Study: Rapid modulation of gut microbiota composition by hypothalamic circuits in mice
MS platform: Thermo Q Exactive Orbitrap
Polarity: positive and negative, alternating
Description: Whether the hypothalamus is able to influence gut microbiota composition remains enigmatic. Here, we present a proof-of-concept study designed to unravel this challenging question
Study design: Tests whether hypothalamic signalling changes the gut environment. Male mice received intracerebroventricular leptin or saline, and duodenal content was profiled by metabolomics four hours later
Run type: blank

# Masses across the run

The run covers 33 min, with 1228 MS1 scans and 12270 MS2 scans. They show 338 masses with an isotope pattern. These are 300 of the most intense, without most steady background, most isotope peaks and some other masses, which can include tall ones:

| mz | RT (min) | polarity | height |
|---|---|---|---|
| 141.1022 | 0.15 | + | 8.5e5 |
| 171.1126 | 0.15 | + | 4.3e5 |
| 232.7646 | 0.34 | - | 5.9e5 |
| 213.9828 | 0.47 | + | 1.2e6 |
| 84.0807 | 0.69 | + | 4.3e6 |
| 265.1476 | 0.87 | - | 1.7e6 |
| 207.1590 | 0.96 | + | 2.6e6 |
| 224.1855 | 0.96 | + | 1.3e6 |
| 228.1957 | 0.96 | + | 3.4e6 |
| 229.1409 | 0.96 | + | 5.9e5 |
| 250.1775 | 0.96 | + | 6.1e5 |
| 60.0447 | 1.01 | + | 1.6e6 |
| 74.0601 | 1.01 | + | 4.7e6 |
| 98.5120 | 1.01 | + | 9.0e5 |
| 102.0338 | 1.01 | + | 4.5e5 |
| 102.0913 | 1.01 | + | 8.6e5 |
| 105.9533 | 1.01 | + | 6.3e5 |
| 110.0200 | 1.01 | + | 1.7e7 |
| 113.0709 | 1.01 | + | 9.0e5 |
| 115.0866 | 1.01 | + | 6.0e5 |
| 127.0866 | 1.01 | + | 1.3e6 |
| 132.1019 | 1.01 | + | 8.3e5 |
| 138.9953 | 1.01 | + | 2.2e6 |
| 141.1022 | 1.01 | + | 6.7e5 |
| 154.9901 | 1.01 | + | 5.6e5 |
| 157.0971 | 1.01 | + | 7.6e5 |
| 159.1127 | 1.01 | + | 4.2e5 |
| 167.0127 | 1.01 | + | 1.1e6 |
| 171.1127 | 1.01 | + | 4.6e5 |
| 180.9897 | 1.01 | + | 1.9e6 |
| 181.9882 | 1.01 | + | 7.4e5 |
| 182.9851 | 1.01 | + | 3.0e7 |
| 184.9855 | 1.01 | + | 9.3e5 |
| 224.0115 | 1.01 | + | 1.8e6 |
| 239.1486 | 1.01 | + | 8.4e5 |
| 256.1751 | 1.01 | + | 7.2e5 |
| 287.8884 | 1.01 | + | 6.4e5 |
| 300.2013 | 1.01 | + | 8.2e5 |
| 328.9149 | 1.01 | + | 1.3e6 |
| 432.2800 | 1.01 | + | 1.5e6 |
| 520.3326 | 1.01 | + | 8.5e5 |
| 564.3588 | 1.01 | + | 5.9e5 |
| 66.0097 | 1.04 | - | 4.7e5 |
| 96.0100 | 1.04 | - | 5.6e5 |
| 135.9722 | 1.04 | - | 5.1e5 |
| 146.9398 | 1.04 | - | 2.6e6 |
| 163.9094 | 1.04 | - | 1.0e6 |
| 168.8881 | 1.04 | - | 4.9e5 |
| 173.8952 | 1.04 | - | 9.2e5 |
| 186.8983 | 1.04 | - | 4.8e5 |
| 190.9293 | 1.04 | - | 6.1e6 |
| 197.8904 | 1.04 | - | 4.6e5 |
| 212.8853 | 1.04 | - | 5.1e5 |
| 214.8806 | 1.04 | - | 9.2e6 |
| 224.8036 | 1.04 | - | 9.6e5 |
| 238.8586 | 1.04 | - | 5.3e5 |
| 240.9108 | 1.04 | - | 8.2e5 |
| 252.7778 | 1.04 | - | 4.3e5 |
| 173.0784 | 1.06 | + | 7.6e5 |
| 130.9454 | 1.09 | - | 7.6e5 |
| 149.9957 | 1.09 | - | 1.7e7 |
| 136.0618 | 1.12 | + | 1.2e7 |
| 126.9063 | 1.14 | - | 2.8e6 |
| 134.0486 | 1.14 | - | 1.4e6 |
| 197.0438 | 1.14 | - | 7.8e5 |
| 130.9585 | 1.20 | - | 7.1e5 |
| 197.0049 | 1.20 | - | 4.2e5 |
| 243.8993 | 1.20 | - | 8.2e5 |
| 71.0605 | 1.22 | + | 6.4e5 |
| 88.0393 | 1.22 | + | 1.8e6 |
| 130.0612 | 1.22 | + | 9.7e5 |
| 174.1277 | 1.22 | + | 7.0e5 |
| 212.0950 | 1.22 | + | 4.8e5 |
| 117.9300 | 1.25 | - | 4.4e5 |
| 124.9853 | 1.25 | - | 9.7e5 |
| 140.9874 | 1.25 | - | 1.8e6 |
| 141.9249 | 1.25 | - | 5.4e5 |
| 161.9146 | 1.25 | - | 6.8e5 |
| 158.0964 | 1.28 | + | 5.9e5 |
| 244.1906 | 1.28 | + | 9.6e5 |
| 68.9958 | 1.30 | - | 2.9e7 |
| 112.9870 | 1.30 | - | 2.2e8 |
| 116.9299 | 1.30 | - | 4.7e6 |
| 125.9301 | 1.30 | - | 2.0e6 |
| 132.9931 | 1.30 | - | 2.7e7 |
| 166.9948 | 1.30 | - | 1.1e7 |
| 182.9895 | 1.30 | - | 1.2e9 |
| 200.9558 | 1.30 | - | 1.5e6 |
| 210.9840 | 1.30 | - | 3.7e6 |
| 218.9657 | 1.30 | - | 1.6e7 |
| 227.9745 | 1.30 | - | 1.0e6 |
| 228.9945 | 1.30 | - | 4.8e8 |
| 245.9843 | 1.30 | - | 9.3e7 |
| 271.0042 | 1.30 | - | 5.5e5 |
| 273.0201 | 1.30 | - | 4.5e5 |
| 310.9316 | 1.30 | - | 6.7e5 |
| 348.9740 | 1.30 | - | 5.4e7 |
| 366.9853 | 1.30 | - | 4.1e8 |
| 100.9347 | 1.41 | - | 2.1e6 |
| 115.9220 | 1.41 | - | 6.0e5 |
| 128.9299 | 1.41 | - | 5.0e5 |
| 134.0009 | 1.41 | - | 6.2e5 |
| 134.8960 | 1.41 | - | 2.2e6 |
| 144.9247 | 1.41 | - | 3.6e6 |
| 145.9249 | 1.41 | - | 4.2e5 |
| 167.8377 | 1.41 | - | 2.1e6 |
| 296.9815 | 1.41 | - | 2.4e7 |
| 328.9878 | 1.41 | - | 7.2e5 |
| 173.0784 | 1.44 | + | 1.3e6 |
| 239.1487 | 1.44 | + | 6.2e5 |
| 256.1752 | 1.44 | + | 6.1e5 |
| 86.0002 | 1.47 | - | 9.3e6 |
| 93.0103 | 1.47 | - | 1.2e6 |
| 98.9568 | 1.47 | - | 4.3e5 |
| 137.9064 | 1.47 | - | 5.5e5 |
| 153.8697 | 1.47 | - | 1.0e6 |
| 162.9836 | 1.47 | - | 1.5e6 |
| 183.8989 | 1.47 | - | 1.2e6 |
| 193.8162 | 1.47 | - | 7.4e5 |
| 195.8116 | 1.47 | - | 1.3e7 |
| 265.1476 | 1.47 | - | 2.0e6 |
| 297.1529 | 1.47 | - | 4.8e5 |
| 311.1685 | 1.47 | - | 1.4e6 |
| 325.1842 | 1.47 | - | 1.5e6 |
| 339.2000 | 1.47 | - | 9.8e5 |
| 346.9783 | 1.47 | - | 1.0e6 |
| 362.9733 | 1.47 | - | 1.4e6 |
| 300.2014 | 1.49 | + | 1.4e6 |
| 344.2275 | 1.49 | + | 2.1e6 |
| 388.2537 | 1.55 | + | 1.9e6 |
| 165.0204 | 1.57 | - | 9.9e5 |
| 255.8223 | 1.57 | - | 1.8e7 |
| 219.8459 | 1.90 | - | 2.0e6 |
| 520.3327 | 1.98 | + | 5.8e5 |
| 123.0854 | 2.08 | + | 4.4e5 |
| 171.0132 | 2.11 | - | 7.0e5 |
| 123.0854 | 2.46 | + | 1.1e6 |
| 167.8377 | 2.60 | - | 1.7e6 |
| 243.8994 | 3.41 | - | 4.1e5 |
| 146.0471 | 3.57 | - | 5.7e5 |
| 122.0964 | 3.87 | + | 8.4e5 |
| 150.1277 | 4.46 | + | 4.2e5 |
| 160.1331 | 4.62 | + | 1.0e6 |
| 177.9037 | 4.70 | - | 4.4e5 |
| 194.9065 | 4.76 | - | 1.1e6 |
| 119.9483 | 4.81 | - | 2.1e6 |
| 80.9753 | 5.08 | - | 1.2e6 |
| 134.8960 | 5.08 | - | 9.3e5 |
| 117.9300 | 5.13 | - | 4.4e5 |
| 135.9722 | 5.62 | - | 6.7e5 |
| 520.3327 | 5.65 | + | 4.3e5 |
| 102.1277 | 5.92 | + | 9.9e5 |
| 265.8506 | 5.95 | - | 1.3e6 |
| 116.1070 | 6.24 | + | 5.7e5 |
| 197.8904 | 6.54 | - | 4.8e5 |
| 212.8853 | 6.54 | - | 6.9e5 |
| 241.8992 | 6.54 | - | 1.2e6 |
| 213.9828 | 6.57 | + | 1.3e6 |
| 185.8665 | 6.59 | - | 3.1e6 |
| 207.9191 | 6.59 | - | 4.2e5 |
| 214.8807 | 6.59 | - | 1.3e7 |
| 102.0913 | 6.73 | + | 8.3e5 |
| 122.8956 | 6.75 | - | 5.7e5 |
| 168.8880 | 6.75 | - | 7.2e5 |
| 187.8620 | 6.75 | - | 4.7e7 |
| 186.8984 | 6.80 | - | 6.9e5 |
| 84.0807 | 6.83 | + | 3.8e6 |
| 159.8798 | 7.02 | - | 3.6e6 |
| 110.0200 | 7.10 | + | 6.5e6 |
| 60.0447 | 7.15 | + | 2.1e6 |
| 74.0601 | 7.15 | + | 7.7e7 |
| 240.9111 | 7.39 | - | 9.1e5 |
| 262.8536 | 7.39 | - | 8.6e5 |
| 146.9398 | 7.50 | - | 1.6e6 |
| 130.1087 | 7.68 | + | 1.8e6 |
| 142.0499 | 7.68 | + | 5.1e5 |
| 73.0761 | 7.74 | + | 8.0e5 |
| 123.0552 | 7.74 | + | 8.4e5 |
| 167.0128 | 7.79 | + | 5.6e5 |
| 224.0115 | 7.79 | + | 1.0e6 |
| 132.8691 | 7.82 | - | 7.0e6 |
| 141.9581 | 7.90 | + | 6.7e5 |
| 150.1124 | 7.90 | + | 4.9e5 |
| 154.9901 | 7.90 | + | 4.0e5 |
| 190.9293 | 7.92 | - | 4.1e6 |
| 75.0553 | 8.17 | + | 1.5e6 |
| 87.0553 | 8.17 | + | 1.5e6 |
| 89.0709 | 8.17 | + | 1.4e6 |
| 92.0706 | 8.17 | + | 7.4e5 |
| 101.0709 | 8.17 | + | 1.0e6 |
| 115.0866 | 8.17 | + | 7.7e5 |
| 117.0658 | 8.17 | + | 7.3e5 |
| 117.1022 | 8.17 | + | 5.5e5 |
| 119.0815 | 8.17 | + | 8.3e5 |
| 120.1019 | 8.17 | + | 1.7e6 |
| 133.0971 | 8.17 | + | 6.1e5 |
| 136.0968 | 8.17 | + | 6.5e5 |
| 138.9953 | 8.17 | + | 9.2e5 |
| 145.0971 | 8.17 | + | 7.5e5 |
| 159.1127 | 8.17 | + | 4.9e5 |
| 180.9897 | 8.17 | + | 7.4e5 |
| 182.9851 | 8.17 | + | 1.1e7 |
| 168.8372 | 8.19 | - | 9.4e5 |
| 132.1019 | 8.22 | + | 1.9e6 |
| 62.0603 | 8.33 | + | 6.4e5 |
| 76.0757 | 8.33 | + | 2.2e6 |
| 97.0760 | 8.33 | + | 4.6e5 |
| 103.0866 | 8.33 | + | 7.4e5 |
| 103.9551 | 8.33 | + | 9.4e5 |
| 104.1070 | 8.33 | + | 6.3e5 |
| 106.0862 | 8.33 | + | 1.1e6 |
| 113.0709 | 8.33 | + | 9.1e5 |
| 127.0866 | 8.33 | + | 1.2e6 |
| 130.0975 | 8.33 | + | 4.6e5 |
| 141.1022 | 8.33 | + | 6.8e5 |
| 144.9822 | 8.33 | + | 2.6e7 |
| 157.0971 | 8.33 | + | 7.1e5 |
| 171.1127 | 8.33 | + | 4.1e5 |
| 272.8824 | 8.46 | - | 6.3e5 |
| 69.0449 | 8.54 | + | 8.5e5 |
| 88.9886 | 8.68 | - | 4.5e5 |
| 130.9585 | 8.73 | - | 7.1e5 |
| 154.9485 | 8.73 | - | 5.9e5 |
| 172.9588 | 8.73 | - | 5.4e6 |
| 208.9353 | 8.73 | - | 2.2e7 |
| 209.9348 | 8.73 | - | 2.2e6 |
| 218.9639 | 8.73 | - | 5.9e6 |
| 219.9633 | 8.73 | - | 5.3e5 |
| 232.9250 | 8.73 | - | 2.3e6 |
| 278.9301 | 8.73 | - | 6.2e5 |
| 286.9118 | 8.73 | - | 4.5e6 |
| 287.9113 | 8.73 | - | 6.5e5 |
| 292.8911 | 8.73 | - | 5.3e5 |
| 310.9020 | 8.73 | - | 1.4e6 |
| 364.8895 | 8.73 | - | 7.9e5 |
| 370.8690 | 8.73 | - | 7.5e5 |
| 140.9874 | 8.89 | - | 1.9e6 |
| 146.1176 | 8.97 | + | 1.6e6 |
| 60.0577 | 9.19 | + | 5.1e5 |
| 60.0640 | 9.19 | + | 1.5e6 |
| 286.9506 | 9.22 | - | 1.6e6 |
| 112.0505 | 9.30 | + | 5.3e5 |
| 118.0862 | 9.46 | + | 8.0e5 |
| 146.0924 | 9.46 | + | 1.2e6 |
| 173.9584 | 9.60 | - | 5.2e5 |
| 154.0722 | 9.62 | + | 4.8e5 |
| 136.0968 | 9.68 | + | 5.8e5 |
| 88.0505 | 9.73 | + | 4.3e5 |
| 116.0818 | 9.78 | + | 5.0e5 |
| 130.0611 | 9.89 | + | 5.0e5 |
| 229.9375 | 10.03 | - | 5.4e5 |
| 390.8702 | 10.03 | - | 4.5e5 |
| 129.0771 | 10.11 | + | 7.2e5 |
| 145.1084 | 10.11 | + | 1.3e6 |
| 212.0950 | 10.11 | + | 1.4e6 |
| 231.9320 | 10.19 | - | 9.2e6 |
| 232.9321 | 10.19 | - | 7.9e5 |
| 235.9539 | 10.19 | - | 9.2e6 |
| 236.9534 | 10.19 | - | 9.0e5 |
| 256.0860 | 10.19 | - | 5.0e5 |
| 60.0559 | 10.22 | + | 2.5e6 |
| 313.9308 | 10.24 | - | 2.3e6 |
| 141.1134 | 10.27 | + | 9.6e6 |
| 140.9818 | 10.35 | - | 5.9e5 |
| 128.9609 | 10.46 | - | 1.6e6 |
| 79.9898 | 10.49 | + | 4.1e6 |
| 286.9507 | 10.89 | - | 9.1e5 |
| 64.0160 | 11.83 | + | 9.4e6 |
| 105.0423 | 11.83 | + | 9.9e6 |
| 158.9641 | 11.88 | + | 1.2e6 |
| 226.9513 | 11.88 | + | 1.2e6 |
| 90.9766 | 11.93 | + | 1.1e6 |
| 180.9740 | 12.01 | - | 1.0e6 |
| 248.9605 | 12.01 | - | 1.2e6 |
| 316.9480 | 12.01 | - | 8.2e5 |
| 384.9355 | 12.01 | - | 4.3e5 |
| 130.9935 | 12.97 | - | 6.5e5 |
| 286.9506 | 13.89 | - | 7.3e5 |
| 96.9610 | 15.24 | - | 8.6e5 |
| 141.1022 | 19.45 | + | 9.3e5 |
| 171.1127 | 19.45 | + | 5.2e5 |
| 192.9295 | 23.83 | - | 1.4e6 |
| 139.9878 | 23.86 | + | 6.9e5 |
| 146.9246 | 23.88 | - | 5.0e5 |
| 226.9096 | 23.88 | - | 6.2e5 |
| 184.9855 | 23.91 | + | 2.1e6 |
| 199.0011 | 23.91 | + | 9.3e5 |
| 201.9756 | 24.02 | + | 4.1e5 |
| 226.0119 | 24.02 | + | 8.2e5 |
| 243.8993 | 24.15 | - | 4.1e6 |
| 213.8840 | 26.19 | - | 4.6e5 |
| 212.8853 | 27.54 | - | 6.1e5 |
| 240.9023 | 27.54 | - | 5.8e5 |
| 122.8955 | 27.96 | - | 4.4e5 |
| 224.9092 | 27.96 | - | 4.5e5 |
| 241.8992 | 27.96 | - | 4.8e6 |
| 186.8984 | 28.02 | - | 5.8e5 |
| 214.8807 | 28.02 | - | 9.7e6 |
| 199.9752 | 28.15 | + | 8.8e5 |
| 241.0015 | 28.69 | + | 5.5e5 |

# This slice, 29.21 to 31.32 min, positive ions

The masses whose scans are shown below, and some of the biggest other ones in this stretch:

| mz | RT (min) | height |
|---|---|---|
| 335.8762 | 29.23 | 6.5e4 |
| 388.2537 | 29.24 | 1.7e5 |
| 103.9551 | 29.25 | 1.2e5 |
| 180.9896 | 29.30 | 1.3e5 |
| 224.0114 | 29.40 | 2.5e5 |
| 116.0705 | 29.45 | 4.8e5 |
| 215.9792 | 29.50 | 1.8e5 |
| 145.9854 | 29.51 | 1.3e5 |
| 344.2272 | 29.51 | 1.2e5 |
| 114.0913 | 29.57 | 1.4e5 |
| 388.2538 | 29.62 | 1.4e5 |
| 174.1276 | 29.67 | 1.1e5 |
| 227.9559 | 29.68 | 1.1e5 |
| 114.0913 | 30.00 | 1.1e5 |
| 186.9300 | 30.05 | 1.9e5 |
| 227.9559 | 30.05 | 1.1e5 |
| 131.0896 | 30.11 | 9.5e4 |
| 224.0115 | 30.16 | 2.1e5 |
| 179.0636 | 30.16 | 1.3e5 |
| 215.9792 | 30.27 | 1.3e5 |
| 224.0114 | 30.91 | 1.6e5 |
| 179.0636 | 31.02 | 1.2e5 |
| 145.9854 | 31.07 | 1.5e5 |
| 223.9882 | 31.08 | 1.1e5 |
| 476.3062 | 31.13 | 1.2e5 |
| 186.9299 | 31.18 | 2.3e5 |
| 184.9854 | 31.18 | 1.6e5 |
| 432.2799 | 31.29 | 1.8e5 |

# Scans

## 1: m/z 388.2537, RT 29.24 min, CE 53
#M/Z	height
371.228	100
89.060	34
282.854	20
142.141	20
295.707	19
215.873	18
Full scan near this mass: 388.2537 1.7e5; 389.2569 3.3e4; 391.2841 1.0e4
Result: Tentatively Octaethylene glycol, OCCOCCOCCOCCOCCOCCOCCOCCO (C16H34O9, [M+NH4]+). (p = 0.51).
Assigned peaks: 89.060 C4H9O2+; 371.228 C16H35O9+ (NH3 lost)

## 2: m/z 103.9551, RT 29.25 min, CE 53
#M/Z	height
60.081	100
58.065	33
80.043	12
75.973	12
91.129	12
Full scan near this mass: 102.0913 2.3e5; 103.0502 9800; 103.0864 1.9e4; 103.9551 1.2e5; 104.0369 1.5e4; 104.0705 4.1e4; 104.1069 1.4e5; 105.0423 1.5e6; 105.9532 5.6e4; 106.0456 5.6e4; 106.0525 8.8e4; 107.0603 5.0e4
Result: No confident formula. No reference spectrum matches. The spectrum may be mixed.

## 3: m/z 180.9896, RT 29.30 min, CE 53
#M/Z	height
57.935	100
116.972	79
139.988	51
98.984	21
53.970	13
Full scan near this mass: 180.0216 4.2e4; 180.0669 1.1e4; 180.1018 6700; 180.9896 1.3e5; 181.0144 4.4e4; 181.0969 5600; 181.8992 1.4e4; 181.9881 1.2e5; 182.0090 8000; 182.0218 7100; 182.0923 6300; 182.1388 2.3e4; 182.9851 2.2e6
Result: Likely inorganic or metal-containing ion. (p = 0.80)

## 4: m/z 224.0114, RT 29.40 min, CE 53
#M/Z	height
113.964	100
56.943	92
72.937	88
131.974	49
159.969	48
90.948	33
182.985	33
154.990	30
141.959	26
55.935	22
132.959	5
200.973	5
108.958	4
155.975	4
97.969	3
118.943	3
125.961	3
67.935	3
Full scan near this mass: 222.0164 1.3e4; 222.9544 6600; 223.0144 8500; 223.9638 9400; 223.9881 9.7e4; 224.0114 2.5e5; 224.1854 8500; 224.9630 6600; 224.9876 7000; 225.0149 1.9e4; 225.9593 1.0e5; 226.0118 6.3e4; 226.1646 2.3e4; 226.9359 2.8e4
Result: Likely inorganic or metal-containing ion. (p = 0.80)

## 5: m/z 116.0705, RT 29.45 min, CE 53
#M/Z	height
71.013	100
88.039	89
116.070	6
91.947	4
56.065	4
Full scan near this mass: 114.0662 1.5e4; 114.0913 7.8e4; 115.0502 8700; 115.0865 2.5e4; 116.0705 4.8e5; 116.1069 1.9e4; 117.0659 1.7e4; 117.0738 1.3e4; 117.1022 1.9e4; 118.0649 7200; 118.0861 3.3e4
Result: The ion is C5H10NO2+. (p = 1.00).
Possible structures for C5H6O2 [M+NH4]+ (probability): Ethyl propiolate, C#CC(=O)OCC (25%); none of these (75%)
Assigned peaks: 71.013 C3H3O2+ (C2H7N lost); 88.039 C3H6NO2+ (C2H4 lost); 116.070 precursor

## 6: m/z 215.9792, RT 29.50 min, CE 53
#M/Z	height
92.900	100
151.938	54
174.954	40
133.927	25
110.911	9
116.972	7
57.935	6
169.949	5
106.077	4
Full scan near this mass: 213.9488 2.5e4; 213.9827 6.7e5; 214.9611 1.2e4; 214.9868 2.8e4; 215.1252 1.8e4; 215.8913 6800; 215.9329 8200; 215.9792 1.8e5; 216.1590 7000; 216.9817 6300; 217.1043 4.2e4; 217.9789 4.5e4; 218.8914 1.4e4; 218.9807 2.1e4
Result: Likely inorganic or metal-containing ion. (p = 0.80)

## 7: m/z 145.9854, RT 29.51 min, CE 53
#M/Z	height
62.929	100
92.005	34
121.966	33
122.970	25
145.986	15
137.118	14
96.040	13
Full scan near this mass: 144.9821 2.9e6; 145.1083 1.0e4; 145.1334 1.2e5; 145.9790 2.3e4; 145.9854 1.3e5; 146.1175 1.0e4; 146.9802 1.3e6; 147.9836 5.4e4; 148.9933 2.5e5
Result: Likely inorganic or metal-containing ion. (p = 0.80)

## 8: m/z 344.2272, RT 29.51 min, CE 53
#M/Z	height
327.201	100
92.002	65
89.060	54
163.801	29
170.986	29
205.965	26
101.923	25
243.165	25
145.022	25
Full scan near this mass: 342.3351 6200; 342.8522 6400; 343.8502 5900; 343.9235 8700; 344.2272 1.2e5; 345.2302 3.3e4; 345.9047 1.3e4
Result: Tentative composition C14H34NO8+. The call may need more than this one scan.

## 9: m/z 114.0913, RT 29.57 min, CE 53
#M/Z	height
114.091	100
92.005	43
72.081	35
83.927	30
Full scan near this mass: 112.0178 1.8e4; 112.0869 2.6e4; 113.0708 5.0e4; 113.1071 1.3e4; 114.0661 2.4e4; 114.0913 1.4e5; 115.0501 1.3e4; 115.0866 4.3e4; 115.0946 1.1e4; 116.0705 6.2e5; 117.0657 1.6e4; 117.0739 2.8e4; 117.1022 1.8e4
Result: Tentative composition C6H12NO+.

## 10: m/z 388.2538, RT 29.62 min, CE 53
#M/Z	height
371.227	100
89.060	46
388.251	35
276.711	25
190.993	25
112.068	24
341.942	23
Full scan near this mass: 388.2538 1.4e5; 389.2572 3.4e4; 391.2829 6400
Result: [M+NH4]+ of C16H34O9, probably Octaethylene glycol, OCCOCCOCCOCCOCCOCCOCCOCCO. (p = 0.75).
Possible structures for C16H34O9 [M+NH4]+ (probability): Octaethylene glycol, OCCOCCOCCOCCOCCOCCOCCOCCO (75%); none of these (25%)
Assigned peaks: 89.060 C4H9O2+ (piece *CCOCCO); 371.227 C16H35O9+ (NH3 lost); 388.251 precursor

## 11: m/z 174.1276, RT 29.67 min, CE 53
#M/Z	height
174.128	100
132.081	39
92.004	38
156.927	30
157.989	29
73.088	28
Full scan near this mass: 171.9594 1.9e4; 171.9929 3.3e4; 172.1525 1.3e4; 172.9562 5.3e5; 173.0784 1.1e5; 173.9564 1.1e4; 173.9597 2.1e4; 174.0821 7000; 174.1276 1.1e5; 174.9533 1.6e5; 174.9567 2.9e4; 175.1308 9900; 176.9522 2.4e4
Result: The ion is C12H16N+. This scan alone may not settle the call.

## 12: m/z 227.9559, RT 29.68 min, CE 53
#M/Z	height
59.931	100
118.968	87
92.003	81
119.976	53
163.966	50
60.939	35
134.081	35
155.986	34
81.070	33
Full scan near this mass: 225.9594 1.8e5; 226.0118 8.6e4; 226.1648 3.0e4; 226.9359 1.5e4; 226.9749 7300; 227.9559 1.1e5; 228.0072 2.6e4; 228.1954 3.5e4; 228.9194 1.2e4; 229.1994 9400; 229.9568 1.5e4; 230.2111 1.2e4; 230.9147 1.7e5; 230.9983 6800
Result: Likely inorganic or metal-containing ion. (p = 0.80)

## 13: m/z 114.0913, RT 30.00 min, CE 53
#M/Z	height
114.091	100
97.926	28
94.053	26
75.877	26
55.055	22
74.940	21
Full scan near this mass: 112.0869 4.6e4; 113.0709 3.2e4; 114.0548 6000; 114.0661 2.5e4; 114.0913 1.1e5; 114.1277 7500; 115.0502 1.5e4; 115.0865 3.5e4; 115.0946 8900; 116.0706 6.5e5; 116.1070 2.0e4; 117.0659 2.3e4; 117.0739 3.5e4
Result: Tentative composition C6H12NO+.

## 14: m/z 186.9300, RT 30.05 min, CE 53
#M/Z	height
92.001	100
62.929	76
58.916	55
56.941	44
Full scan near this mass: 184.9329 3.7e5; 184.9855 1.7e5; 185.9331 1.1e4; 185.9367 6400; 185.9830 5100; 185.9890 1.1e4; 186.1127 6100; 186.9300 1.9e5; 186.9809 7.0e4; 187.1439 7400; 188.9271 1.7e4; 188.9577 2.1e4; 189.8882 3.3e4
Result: Likely inorganic or metal-containing ion. (p = 0.65)

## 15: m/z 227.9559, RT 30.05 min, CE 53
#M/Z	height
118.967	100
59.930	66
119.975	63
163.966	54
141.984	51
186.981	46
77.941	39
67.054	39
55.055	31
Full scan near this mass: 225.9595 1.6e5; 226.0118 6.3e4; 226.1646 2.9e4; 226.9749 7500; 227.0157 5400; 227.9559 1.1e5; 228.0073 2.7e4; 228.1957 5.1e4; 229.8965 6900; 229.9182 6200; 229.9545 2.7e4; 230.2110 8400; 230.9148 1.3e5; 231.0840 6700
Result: Likely inorganic or metal-containing ion. (p = 0.80)

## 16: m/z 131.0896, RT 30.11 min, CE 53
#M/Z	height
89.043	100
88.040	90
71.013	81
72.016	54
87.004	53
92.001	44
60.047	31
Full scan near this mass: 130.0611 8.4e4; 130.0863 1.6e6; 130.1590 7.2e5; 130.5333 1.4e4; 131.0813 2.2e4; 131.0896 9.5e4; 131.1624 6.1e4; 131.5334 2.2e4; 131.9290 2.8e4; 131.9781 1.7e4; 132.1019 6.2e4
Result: The ion is C6H12NO2+. The selected precursor is its M+1 isotope peak. The spectrum may be mixed.

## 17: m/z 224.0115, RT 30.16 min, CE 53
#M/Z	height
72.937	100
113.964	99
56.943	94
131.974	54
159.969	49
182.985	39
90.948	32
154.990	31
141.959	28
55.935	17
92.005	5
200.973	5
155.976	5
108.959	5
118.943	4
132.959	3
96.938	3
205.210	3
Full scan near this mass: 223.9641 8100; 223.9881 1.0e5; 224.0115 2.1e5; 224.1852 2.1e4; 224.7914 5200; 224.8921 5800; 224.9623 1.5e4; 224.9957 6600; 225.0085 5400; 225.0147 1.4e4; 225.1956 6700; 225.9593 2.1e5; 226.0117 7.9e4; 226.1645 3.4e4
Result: Likely inorganic or metal-containing ion. (p = 0.80)

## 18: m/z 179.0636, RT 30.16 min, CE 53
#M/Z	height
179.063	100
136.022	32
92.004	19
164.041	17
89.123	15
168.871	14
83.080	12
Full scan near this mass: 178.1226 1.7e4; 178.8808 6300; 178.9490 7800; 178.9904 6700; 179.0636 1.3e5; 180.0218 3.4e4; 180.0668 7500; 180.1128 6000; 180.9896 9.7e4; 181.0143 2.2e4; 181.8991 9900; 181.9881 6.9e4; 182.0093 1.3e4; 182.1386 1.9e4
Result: Tentative composition C9H11N2S+. This scan alone may not settle the call.

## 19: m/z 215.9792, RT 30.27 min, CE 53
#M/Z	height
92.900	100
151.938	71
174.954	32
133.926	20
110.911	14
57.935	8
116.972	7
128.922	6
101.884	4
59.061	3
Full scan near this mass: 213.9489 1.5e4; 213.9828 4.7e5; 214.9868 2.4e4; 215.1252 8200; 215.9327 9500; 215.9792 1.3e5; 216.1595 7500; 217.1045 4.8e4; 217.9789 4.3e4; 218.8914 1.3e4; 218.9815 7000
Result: Likely inorganic or metal-containing ion. (p = 0.80)

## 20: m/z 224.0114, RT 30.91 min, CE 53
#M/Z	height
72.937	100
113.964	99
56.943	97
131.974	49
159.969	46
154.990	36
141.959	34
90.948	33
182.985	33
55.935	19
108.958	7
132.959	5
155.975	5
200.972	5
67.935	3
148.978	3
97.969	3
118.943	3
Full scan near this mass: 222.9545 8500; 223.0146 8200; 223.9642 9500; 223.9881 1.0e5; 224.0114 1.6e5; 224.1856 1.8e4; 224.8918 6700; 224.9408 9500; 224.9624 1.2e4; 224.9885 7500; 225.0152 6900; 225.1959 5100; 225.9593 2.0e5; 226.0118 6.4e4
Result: Likely inorganic or metal-containing ion. (p = 0.80)

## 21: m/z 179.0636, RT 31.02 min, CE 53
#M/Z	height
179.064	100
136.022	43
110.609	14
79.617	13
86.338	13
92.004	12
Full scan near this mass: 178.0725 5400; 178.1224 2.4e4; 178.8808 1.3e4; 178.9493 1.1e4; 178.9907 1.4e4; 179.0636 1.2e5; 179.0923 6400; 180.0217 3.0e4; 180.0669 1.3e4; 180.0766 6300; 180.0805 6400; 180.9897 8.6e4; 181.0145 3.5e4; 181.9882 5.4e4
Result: The ion is C9H11N2S+. This scan alone may not settle the call.

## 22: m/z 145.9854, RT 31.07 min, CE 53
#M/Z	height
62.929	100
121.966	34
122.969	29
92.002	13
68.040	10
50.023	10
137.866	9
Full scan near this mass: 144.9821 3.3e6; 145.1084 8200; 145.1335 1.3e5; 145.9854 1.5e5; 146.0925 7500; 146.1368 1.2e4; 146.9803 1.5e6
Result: Likely inorganic or metal-containing ion. (p = 0.80)

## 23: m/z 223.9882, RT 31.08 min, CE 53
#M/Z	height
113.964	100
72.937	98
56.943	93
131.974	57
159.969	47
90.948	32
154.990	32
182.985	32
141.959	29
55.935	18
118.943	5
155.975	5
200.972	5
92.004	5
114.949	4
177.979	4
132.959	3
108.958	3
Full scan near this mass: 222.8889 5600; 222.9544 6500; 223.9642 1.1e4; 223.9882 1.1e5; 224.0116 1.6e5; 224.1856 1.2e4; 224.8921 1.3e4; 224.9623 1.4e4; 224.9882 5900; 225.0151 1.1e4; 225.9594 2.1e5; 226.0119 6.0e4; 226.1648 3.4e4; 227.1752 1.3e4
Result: Likely inorganic or metal-containing ion. (p = 0.80) The spectrum may be mixed.

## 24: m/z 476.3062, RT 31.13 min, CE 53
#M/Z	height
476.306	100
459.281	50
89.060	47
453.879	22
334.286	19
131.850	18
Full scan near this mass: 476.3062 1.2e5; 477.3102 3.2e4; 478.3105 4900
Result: Tentatively decaethylene glycol, OCCOCCOCCOCCOCCOCCOCCOCCOCCOCCO (C20H42O11, [M+NH4]+). (p = 0.59).
Possible structures for C20H42O11 [M+NH4]+ (probability): decaethylene glycol, OCCOCCOCCOCCOCCOCCOCCOCCOCCOCCO (59%); none of these (41%)
Assigned peaks: 89.060 C4H9O2+; 459.281 C20H43O11+ (NH3 lost); 476.306 precursor

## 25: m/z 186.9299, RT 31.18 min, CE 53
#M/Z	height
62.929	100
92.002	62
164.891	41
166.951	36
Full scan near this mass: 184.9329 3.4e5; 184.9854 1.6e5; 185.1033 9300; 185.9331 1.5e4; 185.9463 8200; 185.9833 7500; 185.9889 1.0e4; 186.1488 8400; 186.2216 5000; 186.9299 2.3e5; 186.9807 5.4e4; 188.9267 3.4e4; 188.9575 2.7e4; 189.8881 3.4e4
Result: Likely inorganic or metal-containing ion. (p = 0.65)

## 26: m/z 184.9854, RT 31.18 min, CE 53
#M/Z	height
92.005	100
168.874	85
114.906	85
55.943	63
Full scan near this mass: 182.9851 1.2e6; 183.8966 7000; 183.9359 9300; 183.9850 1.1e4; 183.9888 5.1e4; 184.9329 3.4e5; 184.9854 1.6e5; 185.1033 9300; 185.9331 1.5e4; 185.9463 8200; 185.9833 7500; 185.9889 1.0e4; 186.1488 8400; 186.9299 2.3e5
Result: Likely inorganic or metal-containing ion. (p = 0.65) The spectrum may be mixed.

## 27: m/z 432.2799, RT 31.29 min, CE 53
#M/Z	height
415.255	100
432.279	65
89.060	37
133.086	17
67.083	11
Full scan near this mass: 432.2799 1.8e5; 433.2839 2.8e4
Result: Tentatively Nonaethylene glycol, OCCOCCOCCOCCOCCOCCOCCOCCOCCO (C18H38O10, [M+NH4]+). The call may need more than this one scan. (p = 0.52).
Possible structures for C18H38O10 [M+NH4]+ (probability): Nonaethylene glycol, OCCOCCOCCOCCOCCOCCOCCOCCOCCO (52%); none of these (48%)
Assigned peaks: 89.060 C4H9O2+; 133.086 C6H13O3+; 415.255 C18H39O10+ (NH3 lost); 432.279 precursor

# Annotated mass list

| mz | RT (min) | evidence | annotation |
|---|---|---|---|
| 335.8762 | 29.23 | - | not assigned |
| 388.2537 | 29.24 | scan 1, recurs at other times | tentatively Octaethylene glycol, C16H34O9 [M+NH4]+, usually a lab contaminant (perhaps background, or a peak's tail) |
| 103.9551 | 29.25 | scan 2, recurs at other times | not assigned (perhaps background, or a peak's tail) |
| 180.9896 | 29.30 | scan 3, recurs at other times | probably an inorganic or metal-containing ion (perhaps background, or a peak's tail) |
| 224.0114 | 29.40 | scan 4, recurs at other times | probably an inorganic or metal-containing ion (perhaps background, or a peak's tail) |
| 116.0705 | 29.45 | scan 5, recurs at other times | C5H10NO2+ (perhaps background, or a peak's tail) |
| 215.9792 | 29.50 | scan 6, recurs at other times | probably an inorganic or metal-containing ion (perhaps background, or a peak's tail) |
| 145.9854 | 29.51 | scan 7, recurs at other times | probably an inorganic or metal-containing ion (perhaps background, or a peak's tail) |
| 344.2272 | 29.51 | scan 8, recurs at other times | tentatively C14H34NO8+ (perhaps background, or a peak's tail) |
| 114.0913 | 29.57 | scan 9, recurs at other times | tentatively C6H12NO+ (perhaps background, or a peak's tail) |
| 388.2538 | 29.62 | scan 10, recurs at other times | likely Octaethylene glycol, C16H34O9 [M+NH4]+, usually a lab contaminant (perhaps background, or a peak's tail) |
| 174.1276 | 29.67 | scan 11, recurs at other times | probably C12H16N+ (perhaps background, or a peak's tail) |
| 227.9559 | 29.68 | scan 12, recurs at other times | probably an inorganic or metal-containing ion (perhaps background, or a peak's tail) |
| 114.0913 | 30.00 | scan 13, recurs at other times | tentatively C6H12NO+ (perhaps background, or a peak's tail) |
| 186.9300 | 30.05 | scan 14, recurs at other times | probably an inorganic or metal-containing ion (perhaps background, or a peak's tail) |
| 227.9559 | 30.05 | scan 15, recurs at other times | probably an inorganic or metal-containing ion (perhaps background, or a peak's tail) |
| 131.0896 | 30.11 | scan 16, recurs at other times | perhaps an isotope peak of C6H12NO2+ (perhaps background, or a peak's tail) |
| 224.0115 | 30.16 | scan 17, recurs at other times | probably an inorganic or metal-containing ion (perhaps background, or a peak's tail) |
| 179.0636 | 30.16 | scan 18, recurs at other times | tentatively C9H11N2S+ (perhaps background, or a peak's tail) |
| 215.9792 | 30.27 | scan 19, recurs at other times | probably an inorganic or metal-containing ion (perhaps background, or a peak's tail) |
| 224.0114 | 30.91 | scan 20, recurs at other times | probably an inorganic or metal-containing ion (perhaps background, or a peak's tail) |
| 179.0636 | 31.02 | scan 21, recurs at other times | probably C9H11N2S+ (perhaps background, or a peak's tail) |
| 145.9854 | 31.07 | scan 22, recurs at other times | probably an inorganic or metal-containing ion (perhaps background, or a peak's tail) |
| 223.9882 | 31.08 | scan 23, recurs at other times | probably an inorganic or metal-containing ion (perhaps background, or a peak's tail) |
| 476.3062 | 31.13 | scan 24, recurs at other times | tentatively decaethylene glycol, C20H42O11 [M+NH4]+, usually a lab contaminant (perhaps background, or a peak's tail) |
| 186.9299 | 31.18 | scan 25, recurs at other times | probably an inorganic or metal-containing ion (perhaps background, or a peak's tail) |
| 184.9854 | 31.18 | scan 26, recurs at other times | probably an inorganic or metal-containing ion (perhaps background, or a peak's tail) |
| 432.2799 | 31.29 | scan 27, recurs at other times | tentatively Nonaethylene glycol, C18H38O10 [M+NH4]+, usually a lab contaminant (perhaps background, or a peak's tail) |